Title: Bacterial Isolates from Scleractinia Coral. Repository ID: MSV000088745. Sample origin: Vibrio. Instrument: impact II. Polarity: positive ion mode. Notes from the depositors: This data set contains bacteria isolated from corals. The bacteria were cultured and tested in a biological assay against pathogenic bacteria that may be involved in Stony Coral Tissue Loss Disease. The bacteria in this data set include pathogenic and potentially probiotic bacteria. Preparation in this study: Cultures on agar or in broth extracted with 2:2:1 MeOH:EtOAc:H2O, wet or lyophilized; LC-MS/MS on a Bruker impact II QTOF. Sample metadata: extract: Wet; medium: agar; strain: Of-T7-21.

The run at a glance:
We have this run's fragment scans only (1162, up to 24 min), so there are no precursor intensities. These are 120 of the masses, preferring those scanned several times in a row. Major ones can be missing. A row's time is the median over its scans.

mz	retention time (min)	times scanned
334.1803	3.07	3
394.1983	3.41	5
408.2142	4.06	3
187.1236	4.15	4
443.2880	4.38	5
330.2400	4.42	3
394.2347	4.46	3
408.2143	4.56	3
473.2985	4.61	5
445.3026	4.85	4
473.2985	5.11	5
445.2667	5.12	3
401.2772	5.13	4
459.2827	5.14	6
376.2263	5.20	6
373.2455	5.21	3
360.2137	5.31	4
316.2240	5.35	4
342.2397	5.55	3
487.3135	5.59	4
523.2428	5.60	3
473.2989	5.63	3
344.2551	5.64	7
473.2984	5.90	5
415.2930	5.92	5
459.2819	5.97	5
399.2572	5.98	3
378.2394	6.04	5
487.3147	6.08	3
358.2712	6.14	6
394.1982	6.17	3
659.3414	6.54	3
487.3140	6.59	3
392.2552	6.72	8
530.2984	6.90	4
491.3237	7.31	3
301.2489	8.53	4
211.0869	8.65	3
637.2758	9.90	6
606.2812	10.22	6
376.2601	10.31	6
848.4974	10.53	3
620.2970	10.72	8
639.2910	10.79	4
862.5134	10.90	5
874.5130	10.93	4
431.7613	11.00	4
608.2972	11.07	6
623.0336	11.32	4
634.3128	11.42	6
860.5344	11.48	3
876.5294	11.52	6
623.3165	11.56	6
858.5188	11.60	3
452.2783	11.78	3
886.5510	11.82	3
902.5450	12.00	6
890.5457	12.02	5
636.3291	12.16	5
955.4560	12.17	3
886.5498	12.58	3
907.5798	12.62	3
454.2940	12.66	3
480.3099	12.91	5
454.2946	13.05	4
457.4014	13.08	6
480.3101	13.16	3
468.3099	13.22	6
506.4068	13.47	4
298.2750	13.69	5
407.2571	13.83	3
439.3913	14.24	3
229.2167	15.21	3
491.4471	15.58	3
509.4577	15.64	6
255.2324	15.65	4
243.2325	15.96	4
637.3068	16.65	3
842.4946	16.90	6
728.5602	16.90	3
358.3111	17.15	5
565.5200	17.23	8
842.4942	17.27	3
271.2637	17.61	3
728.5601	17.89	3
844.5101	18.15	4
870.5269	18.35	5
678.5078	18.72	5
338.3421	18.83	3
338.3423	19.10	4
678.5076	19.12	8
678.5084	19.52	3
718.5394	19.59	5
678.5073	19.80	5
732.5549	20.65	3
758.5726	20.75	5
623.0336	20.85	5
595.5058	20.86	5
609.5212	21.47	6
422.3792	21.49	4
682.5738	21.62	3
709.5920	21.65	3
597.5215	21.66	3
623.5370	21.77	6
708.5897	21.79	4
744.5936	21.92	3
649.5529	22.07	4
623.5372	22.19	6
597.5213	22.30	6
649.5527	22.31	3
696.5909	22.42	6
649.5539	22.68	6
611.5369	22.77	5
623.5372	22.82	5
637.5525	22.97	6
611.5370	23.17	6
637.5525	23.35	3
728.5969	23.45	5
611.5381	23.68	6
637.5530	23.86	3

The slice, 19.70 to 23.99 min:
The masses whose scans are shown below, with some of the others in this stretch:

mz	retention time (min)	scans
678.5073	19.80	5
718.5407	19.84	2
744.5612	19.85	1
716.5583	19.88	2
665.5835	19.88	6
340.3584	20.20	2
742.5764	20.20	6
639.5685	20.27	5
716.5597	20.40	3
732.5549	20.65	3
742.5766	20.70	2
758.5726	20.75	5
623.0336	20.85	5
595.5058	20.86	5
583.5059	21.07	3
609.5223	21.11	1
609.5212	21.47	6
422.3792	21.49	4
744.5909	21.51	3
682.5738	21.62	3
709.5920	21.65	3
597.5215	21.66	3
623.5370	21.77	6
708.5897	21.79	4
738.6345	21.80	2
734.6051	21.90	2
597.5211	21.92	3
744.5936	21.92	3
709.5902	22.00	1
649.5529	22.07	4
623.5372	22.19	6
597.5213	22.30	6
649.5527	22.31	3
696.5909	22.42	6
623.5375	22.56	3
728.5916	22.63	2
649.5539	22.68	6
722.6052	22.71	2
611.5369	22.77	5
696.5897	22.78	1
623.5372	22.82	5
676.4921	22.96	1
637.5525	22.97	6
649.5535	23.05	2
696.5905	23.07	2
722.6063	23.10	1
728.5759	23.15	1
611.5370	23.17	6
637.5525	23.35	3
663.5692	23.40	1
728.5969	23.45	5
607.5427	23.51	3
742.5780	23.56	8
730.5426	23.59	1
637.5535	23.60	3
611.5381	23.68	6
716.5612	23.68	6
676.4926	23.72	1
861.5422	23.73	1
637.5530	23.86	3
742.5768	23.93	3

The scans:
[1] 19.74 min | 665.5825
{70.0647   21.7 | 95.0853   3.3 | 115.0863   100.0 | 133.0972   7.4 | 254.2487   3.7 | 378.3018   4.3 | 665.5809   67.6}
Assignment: Tentatively CCCCCCCCCC=CCCCCCCCCCC(=O)OC(CCCCCC)CCCCCCC(=O)NC(CCCN)C(=O)O or a related isomer (C40H76N2O5, [M+H]+). (p = 0.53).
Annotated peaks:
- 665.5809 = C40H77N2O5+ precursor
- 133.0972 = C5H13N2O2+
- 115.0863 = C5H11N2O+
- 70.0647 = C4H8N+

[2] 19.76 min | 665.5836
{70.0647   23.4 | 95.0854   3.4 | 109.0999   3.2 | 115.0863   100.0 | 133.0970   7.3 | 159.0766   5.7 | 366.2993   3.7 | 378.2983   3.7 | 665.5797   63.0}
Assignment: Tentatively CCCCCCCCCC=CCCCCCCCCCC(=O)OC(CCCCCC)CCCCCCC(=O)NC(CCCN)C(=O)O or a related isomer (C40H76N2O5, [M+H]+). (p = 0.53). Class: Carboxylic acids and derivatives.
Annotated peaks:
- 665.5797 = C40H77N2O5+ precursor
- 159.0766 = C6H11N2O3+
- 133.0970 = C5H13N2O2+
- 115.0863 = C5H11N2O+
- 70.0647 = C4H8N+

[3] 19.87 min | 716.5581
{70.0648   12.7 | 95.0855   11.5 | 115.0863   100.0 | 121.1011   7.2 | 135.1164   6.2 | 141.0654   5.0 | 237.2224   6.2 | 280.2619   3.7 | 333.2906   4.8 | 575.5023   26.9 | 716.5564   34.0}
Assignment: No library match. Candidate ion formulas, none certain: C42H74N3O6+, score 0.22. By mass alone: 135.1164 C10H15+, 121.1011 C9H13+, 115.0863 C5H11N2O+, 95.0855 C7H11+, 70.0648 C4H8N+.

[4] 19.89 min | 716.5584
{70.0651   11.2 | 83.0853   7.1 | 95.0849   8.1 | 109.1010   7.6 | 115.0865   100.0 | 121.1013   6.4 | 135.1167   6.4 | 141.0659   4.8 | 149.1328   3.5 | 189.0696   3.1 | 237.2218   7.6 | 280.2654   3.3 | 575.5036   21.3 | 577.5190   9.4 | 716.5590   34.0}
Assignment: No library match. Candidate ion formulas, none certain: C42H74N3O6+, score 0.23. By mass alone: 135.1167 C10H15+, 121.1013 C9H13+, 115.0865 C5H11N2O+, 109.1010 C8H13+, 95.0849 C7H11+, 83.0853 C6H11+, 70.0651 C4H8N+.

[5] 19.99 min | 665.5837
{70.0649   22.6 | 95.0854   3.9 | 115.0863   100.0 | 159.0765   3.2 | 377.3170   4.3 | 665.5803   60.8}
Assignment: Tentatively CCCCCCCCCC=CCCCCCCCCCC(=O)OC(CCCCCC)CCCCCCC(=O)NC(CCCN)C(=O)O or a related isomer (C40H76N2O5, [M+H]+). (p = 0.53).
Annotated peaks:
- 665.5803 = C40H77N2O5+ precursor
- 377.3170 = C23H41N2O2+
- 115.0863 = C5H11N2O+
- 70.0649 = C4H8N+

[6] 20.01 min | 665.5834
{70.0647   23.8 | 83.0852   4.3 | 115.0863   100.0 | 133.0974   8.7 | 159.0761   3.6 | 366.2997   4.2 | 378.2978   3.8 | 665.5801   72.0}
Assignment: Tentatively CCCCCCCCCC=CCCCCCCCCCC(=O)OC(CCCCCC)CCCCCCC(=O)NC(CCCN)C(=O)O or a related isomer (C40H76N2O5, [M+H]+). (p = 0.53). Class: Carboxylic acids and derivatives.
Annotated peaks:
- 665.5801 = C40H77N2O5+ precursor
- 366.2997 = C22H40NO3+
- 133.0974 = C5H13N2O2+
- 115.0863 = C5H11N2O+
- 83.0852 = C6H11+
- 70.0647 = C4H8N+

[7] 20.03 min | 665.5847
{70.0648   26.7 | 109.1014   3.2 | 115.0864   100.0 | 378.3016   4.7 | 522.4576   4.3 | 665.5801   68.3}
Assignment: Tentatively CCCCCCCCCC=CCCCCCCCCCC(=O)OC(CCCCCC)CCCCCCC(=O)NC(CCCN)C(=O)O or a related isomer (C40H76N2O5, [M+H]+). (p = 0.53). Class: Carboxylic acids and derivatives.
Annotated peaks:
- 665.5801 = C40H77N2O5+ precursor
- 378.3016 = C23H40NO3+
- 115.0864 = C5H11N2O+
- 70.0648 = C4H8N+

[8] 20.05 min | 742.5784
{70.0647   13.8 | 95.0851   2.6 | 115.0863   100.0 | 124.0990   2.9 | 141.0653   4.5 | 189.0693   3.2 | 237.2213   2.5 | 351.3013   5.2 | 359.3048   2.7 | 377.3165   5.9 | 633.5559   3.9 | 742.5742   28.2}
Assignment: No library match. No confident formula. By mass alone: 115.0863 C5H11N2O+, 70.0647 C4H8N+.

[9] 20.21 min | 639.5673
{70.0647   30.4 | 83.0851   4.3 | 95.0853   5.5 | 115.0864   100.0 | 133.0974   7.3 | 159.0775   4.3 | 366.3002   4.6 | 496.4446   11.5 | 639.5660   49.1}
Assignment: Ion C38H75N2O5+, likely [M+H]+ of C38H74N2O5; structure open. (p = 0.97). Class: Carboxylic acids and derivatives.
Annotated peaks:
- 639.5660 = C38H75N2O5+ precursor
- 366.3002 = C22H40NO3+
- 133.0974 = C5H13N2O2+
- 115.0864 = C5H11N2O+
- 95.0853 = C7H11+
- 83.0851 = C6H11+
- 70.0647 = C4H8N+
Ranked candidates for C38H74N2O5 [M+H]+:
- CCCCCCCCCCCCCCCCC(=O)OC(CCCCCCCCCCCCC)CC(=O)NC(CCCN)C(=O)O (in silico) 0.08
- CCCCCCCCCCCCCCCCC(=O)OC(CCCCCCCC)CCCCCCC(=O)NC(CCCN)C(=O)O 0.03
- CC(C)CCCCCCCCCCCCCC(=O)OC(CCCCCCCCCCC(C)C)CC(=O)NC(CCCN)C(=O)O (in silico) 0.03
- other 0.86

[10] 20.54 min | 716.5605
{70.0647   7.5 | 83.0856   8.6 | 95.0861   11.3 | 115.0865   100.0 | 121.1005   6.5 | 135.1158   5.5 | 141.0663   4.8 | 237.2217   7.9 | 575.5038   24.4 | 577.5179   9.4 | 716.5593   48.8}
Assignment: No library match. No confident formula. By mass alone: 121.1005 C9H13+, 115.0865 C5H11N2O+, 95.0861 C7H11+, 83.0856 C6H11+, 70.0647 C4H8N+.

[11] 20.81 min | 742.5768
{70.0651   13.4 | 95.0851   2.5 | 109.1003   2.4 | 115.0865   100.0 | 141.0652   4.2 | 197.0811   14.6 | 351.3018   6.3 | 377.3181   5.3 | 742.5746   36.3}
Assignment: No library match. No confident formula. By mass alone: 115.0865 C5H11N2O+, 70.0651 C4H8N+.

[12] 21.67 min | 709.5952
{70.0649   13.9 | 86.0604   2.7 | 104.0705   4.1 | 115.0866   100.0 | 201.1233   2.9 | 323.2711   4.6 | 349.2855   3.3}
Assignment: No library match. No confident formula. By mass alone: 115.0866 C5H11N2O+, 70.0649 C4H8N+.

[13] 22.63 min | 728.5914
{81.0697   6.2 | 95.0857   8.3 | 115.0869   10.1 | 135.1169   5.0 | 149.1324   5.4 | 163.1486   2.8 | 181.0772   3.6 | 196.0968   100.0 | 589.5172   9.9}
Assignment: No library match. No confident formula. By mass alone: 149.1324 C11H17+, 135.1169 C10H15+, 115.0869 C5H11N2O+, 95.0857 C7H11+, 81.0697 C6H9+.

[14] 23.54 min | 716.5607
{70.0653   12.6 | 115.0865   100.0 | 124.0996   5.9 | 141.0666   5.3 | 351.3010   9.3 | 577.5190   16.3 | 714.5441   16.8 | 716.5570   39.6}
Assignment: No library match. No confident formula. By mass alone: 115.0865 C5H11N2O+, 70.0653 C4H8N+.

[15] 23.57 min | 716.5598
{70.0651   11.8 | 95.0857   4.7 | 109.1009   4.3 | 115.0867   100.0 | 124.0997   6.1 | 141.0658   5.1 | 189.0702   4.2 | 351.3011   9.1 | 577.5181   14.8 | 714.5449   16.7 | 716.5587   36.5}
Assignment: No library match. No confident formula. By mass alone: 141.0658 C6H9N2O2+, 115.0867 C5H11N2O+, 70.0651 C4H8N+.

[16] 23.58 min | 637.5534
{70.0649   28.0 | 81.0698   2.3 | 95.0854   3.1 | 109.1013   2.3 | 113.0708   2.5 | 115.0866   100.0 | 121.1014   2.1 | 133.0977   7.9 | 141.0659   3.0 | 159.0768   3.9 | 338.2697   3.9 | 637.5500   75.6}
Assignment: Ion C38H73N2O5+, likely [M+H]+ of C38H72N2O5; structure open. (p = 0.97). Class: Carboxylic acids and derivatives.
Annotated peaks:
- 637.5500 = C38H73N2O5+ precursor
- 133.0977 = C5H13N2O2+
- 115.0866 = C5H11N2O+
- 70.0649 = C4H8N+
Ranked candidates for C38H72N2O5 [M+H]+:
- CCCCCCCCC=CCCCCCCCC(=O)OC(CCCCCCC)CCCCCCC(=O)NC(CCCN)C(=O)O 0.12
- CCCCCCC=CCCCCCCCC(=O)OC(CCCCCCCC)CCCCCCCC(=O)NC(CCCN)C(=O)O 0.04
- CCCCCCCCC=CCCCCCCCC(=O)OC(CCCCCCCCCCCC)CC(=O)NC(CCCN)C(=O)O (in silico) 0.04
- CCCCCCCCC=CCCCCCCCCCC(=O)OC(CCCCCC)CCCCCC(=O)NC(CCCN)C(=O)O 0.03
- other 0.77

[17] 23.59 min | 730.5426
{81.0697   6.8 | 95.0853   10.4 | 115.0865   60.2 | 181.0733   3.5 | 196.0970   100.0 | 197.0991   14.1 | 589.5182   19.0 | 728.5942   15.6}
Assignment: Ion C40H77NO8P+, likely [M+H]+ of C40H76NO8P; structure open. (p = 0.82). Class: Glycerophospholipids.
Annotated peaks:
- 589.5182 = C38H69O4+
- 196.0970 = C10H14NO3+
- 95.0853 = C7H11+
- 81.0697 = C6H9+

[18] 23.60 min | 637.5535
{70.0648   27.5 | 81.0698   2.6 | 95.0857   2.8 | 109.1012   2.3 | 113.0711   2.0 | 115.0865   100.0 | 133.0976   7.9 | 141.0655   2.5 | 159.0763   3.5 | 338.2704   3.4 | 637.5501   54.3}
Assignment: Ion C38H73N2O5+, likely [M+H]+ of C38H72N2O5; structure open. (p = 0.97). Class: Carboxylic acids and derivatives.
Annotated peaks:
- 637.5501 = C38H73N2O5+ precursor
- 133.0976 = C5H13N2O2+
- 115.0865 = C5H11N2O+
- 70.0648 = C4H8N+
Ranked candidates for C38H72N2O5 [M+H]+:
- CCCCCCCCC=CCCCCCCCC(=O)OC(CCCCCCC)CCCCCCC(=O)NC(CCCN)C(=O)O 0.12
- CCCCCCC=CCCCCCCCC(=O)OC(CCCCCCCC)CCCCCCCC(=O)NC(CCCN)C(=O)O 0.04
- CCCCCCCCC=CCCCCCCCC(=O)OC(CCCCCCCCCCCC)CC(=O)NC(CCCN)C(=O)O (in silico) 0.04
- CCCCCCCCC=CCCCCCCCCCC(=O)OC(CCCCCC)CCCCCC(=O)NC(CCCN)C(=O)O 0.03
- other 0.77

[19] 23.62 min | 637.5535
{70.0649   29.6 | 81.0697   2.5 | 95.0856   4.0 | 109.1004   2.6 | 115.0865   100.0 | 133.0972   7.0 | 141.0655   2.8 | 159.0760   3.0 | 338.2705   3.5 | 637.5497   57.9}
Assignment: Ion C38H73N2O5+, likely [M+H]+ of C38H72N2O5; structure open. (p = 0.97). Class: Carboxylic acids and derivatives.
Annotated peaks:
- 637.5497 = C38H73N2O5+ precursor
- 133.0972 = C5H13N2O2+
- 115.0865 = C5H11N2O+
- 95.0856 = C7H11+
- 70.0649 = C4H8N+
Ranked candidates for C38H72N2O5 [M+H]+:
- CCCCCCCCC=CCCCCCCCC(=O)OC(CCCCCCC)CCCCCCC(=O)NC(CCCN)C(=O)O 0.12
- CCCCCCC=CCCCCCCCC(=O)OC(CCCCCCCC)CCCCCCCC(=O)NC(CCCN)C(=O)O 0.04
- CCCCCCCCC=CCCCCCCCC(=O)OC(CCCCCCCCCCCC)CC(=O)NC(CCCN)C(=O)O (in silico) 0.04
- CCCCCCCCC=CCCCCCCCCCC(=O)OC(CCCCCC)CCCCCC(=O)NC(CCCN)C(=O)O 0.03
- other 0.77

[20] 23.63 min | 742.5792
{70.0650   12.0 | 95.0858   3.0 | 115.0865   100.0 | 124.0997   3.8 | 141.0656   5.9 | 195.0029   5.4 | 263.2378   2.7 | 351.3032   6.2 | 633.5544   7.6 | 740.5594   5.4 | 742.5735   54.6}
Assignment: Ion formula probably C44H81KNO5+. Another ion of the same compound would help confirm this. Much of the strong signal is not assigned to this ion.

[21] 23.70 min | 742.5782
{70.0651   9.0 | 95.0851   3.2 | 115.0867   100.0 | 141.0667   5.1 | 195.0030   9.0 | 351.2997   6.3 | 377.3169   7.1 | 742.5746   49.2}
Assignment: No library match. No confident formula. By mass alone: 115.0867 C5H11N2O+, 70.0651 C4H8N+.

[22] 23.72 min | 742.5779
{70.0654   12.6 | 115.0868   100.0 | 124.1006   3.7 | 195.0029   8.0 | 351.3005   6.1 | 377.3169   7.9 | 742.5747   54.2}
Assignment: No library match. No confident formula. By mass alone: 115.0868 C5H11N2O+, 70.0654 C4H8N+.

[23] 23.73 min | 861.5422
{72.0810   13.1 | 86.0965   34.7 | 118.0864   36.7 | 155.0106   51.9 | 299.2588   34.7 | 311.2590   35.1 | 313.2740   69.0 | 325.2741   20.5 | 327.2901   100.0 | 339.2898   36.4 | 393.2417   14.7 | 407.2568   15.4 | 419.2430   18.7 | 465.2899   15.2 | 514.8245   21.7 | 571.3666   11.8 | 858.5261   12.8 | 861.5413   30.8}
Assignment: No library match. No confident formula. By mass alone: 118.0864 C5H12NO2+, 86.0965 C5H12N+, 72.0810 C4H10N+. Possible markers: 86.0965 (leucine or isoleucine immonium).

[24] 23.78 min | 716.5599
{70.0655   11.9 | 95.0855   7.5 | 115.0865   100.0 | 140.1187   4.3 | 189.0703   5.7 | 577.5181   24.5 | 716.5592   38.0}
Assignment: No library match. Candidate ion formulas, none certain: C42H74N3O6+, score 0.13. By mass alone: 115.0865 C5H11N2O+, 95.0855 C7H11+, 70.0655 C4H8N+.

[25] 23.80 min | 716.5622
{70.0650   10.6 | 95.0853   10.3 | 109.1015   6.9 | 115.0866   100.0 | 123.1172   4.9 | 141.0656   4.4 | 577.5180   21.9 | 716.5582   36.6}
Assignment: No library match. No confident formula. By mass alone: 115.0866 C5H11N2O+, 109.1015 C8H13+, 95.0853 C7H11+, 70.0650 C4H8N+.

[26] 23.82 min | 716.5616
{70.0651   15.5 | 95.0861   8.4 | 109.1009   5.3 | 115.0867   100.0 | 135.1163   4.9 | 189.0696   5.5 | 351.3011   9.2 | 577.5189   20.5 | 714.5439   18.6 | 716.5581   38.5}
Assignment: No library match. No confident formula. By mass alone: 115.0867 C5H11N2O+, 109.1009 C8H13+, 95.0861 C7H11+, 70.0651 C4H8N+. Possible markers: 70.0651 (proline immonium).

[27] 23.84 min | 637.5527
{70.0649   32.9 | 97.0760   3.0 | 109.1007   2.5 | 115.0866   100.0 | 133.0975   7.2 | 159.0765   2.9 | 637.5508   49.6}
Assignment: Ion C38H73N2O5+, likely [M+H]+ of C38H72N2O5; structure open. (p = 0.97). Class: Carboxylic acids and derivatives.
Annotated peaks:
- 637.5508 = C38H73N2O5+ precursor
- 133.0975 = C5H13N2O2+
- 115.0866 = C5H11N2O+
- 70.0649 = C4H8N+
Ranked candidates for C38H72N2O5 [M+H]+:
- CCCCCCCCC=CCCCCCCCC(=O)OC(CCCCCCC)CCCCCCC(=O)NC(CCCN)C(=O)O 0.12
- CCCCCCC=CCCCCCCCC(=O)OC(CCCCCCCC)CCCCCCCC(=O)NC(CCCN)C(=O)O 0.04
- CCCCCCCCC=CCCCCCCCC(=O)OC(CCCCCCCCCCCC)CC(=O)NC(CCCN)C(=O)O (in silico) 0.04
- CCCCCCCCC=CCCCCCCCCCC(=O)OC(CCCCCC)CCCCCC(=O)NC(CCCN)C(=O)O 0.03
- other 0.77

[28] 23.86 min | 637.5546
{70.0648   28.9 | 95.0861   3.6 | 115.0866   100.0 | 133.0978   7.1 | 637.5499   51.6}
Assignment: Ion C38H73N2O5+, likely [M+H]+ of C38H72N2O5; structure open. (p = 0.97). Class: Carboxylic acids and derivatives.
Annotated peaks:
- 637.5499 = C38H73N2O5+ precursor
- 133.0978 = C5H13N2O2+
- 115.0866 = C5H11N2O+
- 70.0648 = C4H8N+
Ranked candidates for C38H72N2O5 [M+H]+:
- CCCCCCCCC=CCCCCCCCC(=O)OC(CCCCCCC)CCCCCCC(=O)NC(CCCN)C(=O)O 0.12
- CCCCCCC=CCCCCCCCC(=O)OC(CCCCCCCC)CCCCCCCC(=O)NC(CCCN)C(=O)O 0.04
- CCCCCCCCC=CCCCCCCCC(=O)OC(CCCCCCCCCCCC)CC(=O)NC(CCCN)C(=O)O (in silico) 0.04
- CCCCCCCCC=CCCCCCCCCCC(=O)OC(CCCCCC)CCCCCC(=O)NC(CCCN)C(=O)O 0.03
- other 0.77

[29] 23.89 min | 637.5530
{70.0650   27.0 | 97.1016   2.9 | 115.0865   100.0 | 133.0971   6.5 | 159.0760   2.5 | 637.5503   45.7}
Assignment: Ion C38H73N2O5+, likely [M+H]+ of C38H72N2O5; structure open. (p = 0.97). Class: Carboxylic acids and derivatives.
Annotated peaks:
- 637.5503 = C38H73N2O5+ precursor
- 133.0971 = C5H13N2O2+
- 115.0865 = C5H11N2O+
- 70.0650 = C4H8N+
Ranked candidates for C38H72N2O5 [M+H]+:
- CCCCCCCCC=CCCCCCCCC(=O)OC(CCCCCCC)CCCCCCC(=O)NC(CCCN)C(=O)O 0.12
- CCCCCCC=CCCCCCCCC(=O)OC(CCCCCCCC)CCCCCCCC(=O)NC(CCCN)C(=O)O 0.04
- CCCCCCCCC=CCCCCCCCC(=O)OC(CCCCCCCCCCCC)CC(=O)NC(CCCN)C(=O)O (in silico) 0.04
- CCCCCCCCC=CCCCCCCCCCC(=O)OC(CCCCCC)CCCCCC(=O)NC(CCCN)C(=O)O 0.03
- other 0.77

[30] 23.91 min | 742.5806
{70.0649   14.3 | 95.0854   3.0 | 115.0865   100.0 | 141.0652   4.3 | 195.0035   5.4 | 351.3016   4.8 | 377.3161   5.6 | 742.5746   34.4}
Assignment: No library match. No confident formula. By mass alone: 115.0865 C5H11N2O+, 70.0649 C4H8N+.

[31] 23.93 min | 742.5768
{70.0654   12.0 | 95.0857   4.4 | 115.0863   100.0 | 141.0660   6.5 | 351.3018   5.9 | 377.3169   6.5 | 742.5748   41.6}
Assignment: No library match. No confident formula. By mass alone: 141.0660 C6H9N2O2+, 115.0863 C5H11N2O+, 70.0654 C4H8N+.

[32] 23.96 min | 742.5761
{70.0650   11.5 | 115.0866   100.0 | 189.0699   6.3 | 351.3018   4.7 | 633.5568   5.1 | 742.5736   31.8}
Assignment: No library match. Candidate ion formulas, none certain: C44H76N3O6+, score 0.08. By mass alone: 115.0866 C5H11N2O+, 70.0650 C4H8N+.

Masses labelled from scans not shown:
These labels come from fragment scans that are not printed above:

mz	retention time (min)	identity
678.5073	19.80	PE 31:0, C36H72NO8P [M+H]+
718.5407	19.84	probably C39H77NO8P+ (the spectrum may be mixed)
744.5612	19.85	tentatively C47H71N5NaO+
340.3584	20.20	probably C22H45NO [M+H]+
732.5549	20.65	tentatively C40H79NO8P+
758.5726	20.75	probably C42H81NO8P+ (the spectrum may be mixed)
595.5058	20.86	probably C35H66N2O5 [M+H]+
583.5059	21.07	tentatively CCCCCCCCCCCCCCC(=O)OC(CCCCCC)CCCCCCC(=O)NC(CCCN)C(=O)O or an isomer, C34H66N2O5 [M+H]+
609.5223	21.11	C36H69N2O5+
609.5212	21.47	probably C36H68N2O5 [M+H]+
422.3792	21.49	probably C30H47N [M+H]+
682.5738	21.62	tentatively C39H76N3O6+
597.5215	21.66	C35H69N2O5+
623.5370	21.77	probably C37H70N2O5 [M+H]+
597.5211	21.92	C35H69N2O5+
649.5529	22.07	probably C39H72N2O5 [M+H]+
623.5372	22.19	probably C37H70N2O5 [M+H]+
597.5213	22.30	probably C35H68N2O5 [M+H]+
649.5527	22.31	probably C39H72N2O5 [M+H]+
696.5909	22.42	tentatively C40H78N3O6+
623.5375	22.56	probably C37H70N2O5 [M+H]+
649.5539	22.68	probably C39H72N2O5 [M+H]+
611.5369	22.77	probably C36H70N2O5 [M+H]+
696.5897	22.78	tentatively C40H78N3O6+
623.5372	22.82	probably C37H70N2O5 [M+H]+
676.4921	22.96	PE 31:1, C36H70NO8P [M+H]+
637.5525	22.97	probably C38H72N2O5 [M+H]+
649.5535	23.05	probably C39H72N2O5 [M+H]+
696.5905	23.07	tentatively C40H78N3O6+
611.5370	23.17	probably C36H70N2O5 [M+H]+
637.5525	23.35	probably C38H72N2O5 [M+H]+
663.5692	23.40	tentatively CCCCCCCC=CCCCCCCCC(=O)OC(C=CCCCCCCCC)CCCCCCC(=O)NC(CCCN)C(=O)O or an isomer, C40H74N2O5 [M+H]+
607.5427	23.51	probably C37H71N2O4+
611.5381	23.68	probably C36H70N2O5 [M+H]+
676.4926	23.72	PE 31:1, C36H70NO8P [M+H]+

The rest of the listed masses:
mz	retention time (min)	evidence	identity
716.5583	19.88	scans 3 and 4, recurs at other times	not assigned (perhaps background, or a peak's tail)
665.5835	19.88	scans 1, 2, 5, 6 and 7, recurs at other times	tentatively CCCCCCCCCC=CCCCCCCCCCC(=O)OC(CCCCCC)CCCCCCC(=O)NC(CCCN)C(=O)O or an isomer, C40H76N2O5 [M+H]+ (perhaps background, or a peak's tail)
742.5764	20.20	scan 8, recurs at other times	not assigned (perhaps background, or a peak's tail)
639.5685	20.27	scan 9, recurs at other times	probably C38H74N2O5 [M+H]+ (perhaps background, or a peak's tail)
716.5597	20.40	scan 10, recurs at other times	not assigned (perhaps background, or a peak's tail)
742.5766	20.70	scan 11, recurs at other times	not assigned (perhaps background, or a peak's tail)
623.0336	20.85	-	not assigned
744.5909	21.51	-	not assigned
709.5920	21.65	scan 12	not assigned
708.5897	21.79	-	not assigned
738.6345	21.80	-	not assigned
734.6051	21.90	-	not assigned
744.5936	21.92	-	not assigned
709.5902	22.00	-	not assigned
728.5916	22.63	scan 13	not assigned
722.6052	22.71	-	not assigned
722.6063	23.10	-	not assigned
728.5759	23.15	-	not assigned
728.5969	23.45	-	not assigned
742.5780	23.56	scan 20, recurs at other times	tentatively C44H81KNO5+ (the spectrum may be mixed) (perhaps background, or a peak's tail)
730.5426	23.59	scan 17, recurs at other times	probably C40H76NO8P [M+H]+ (perhaps background, or a peak's tail)
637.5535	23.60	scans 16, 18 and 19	probably C38H72N2O5 [M+H]+
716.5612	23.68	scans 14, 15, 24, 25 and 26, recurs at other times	not assigned (perhaps background, or a peak's tail)
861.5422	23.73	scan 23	not assigned
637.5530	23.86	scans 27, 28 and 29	probably C38H72N2O5 [M+H]+
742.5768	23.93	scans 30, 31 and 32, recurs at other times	not assigned (perhaps background, or a peak's tail)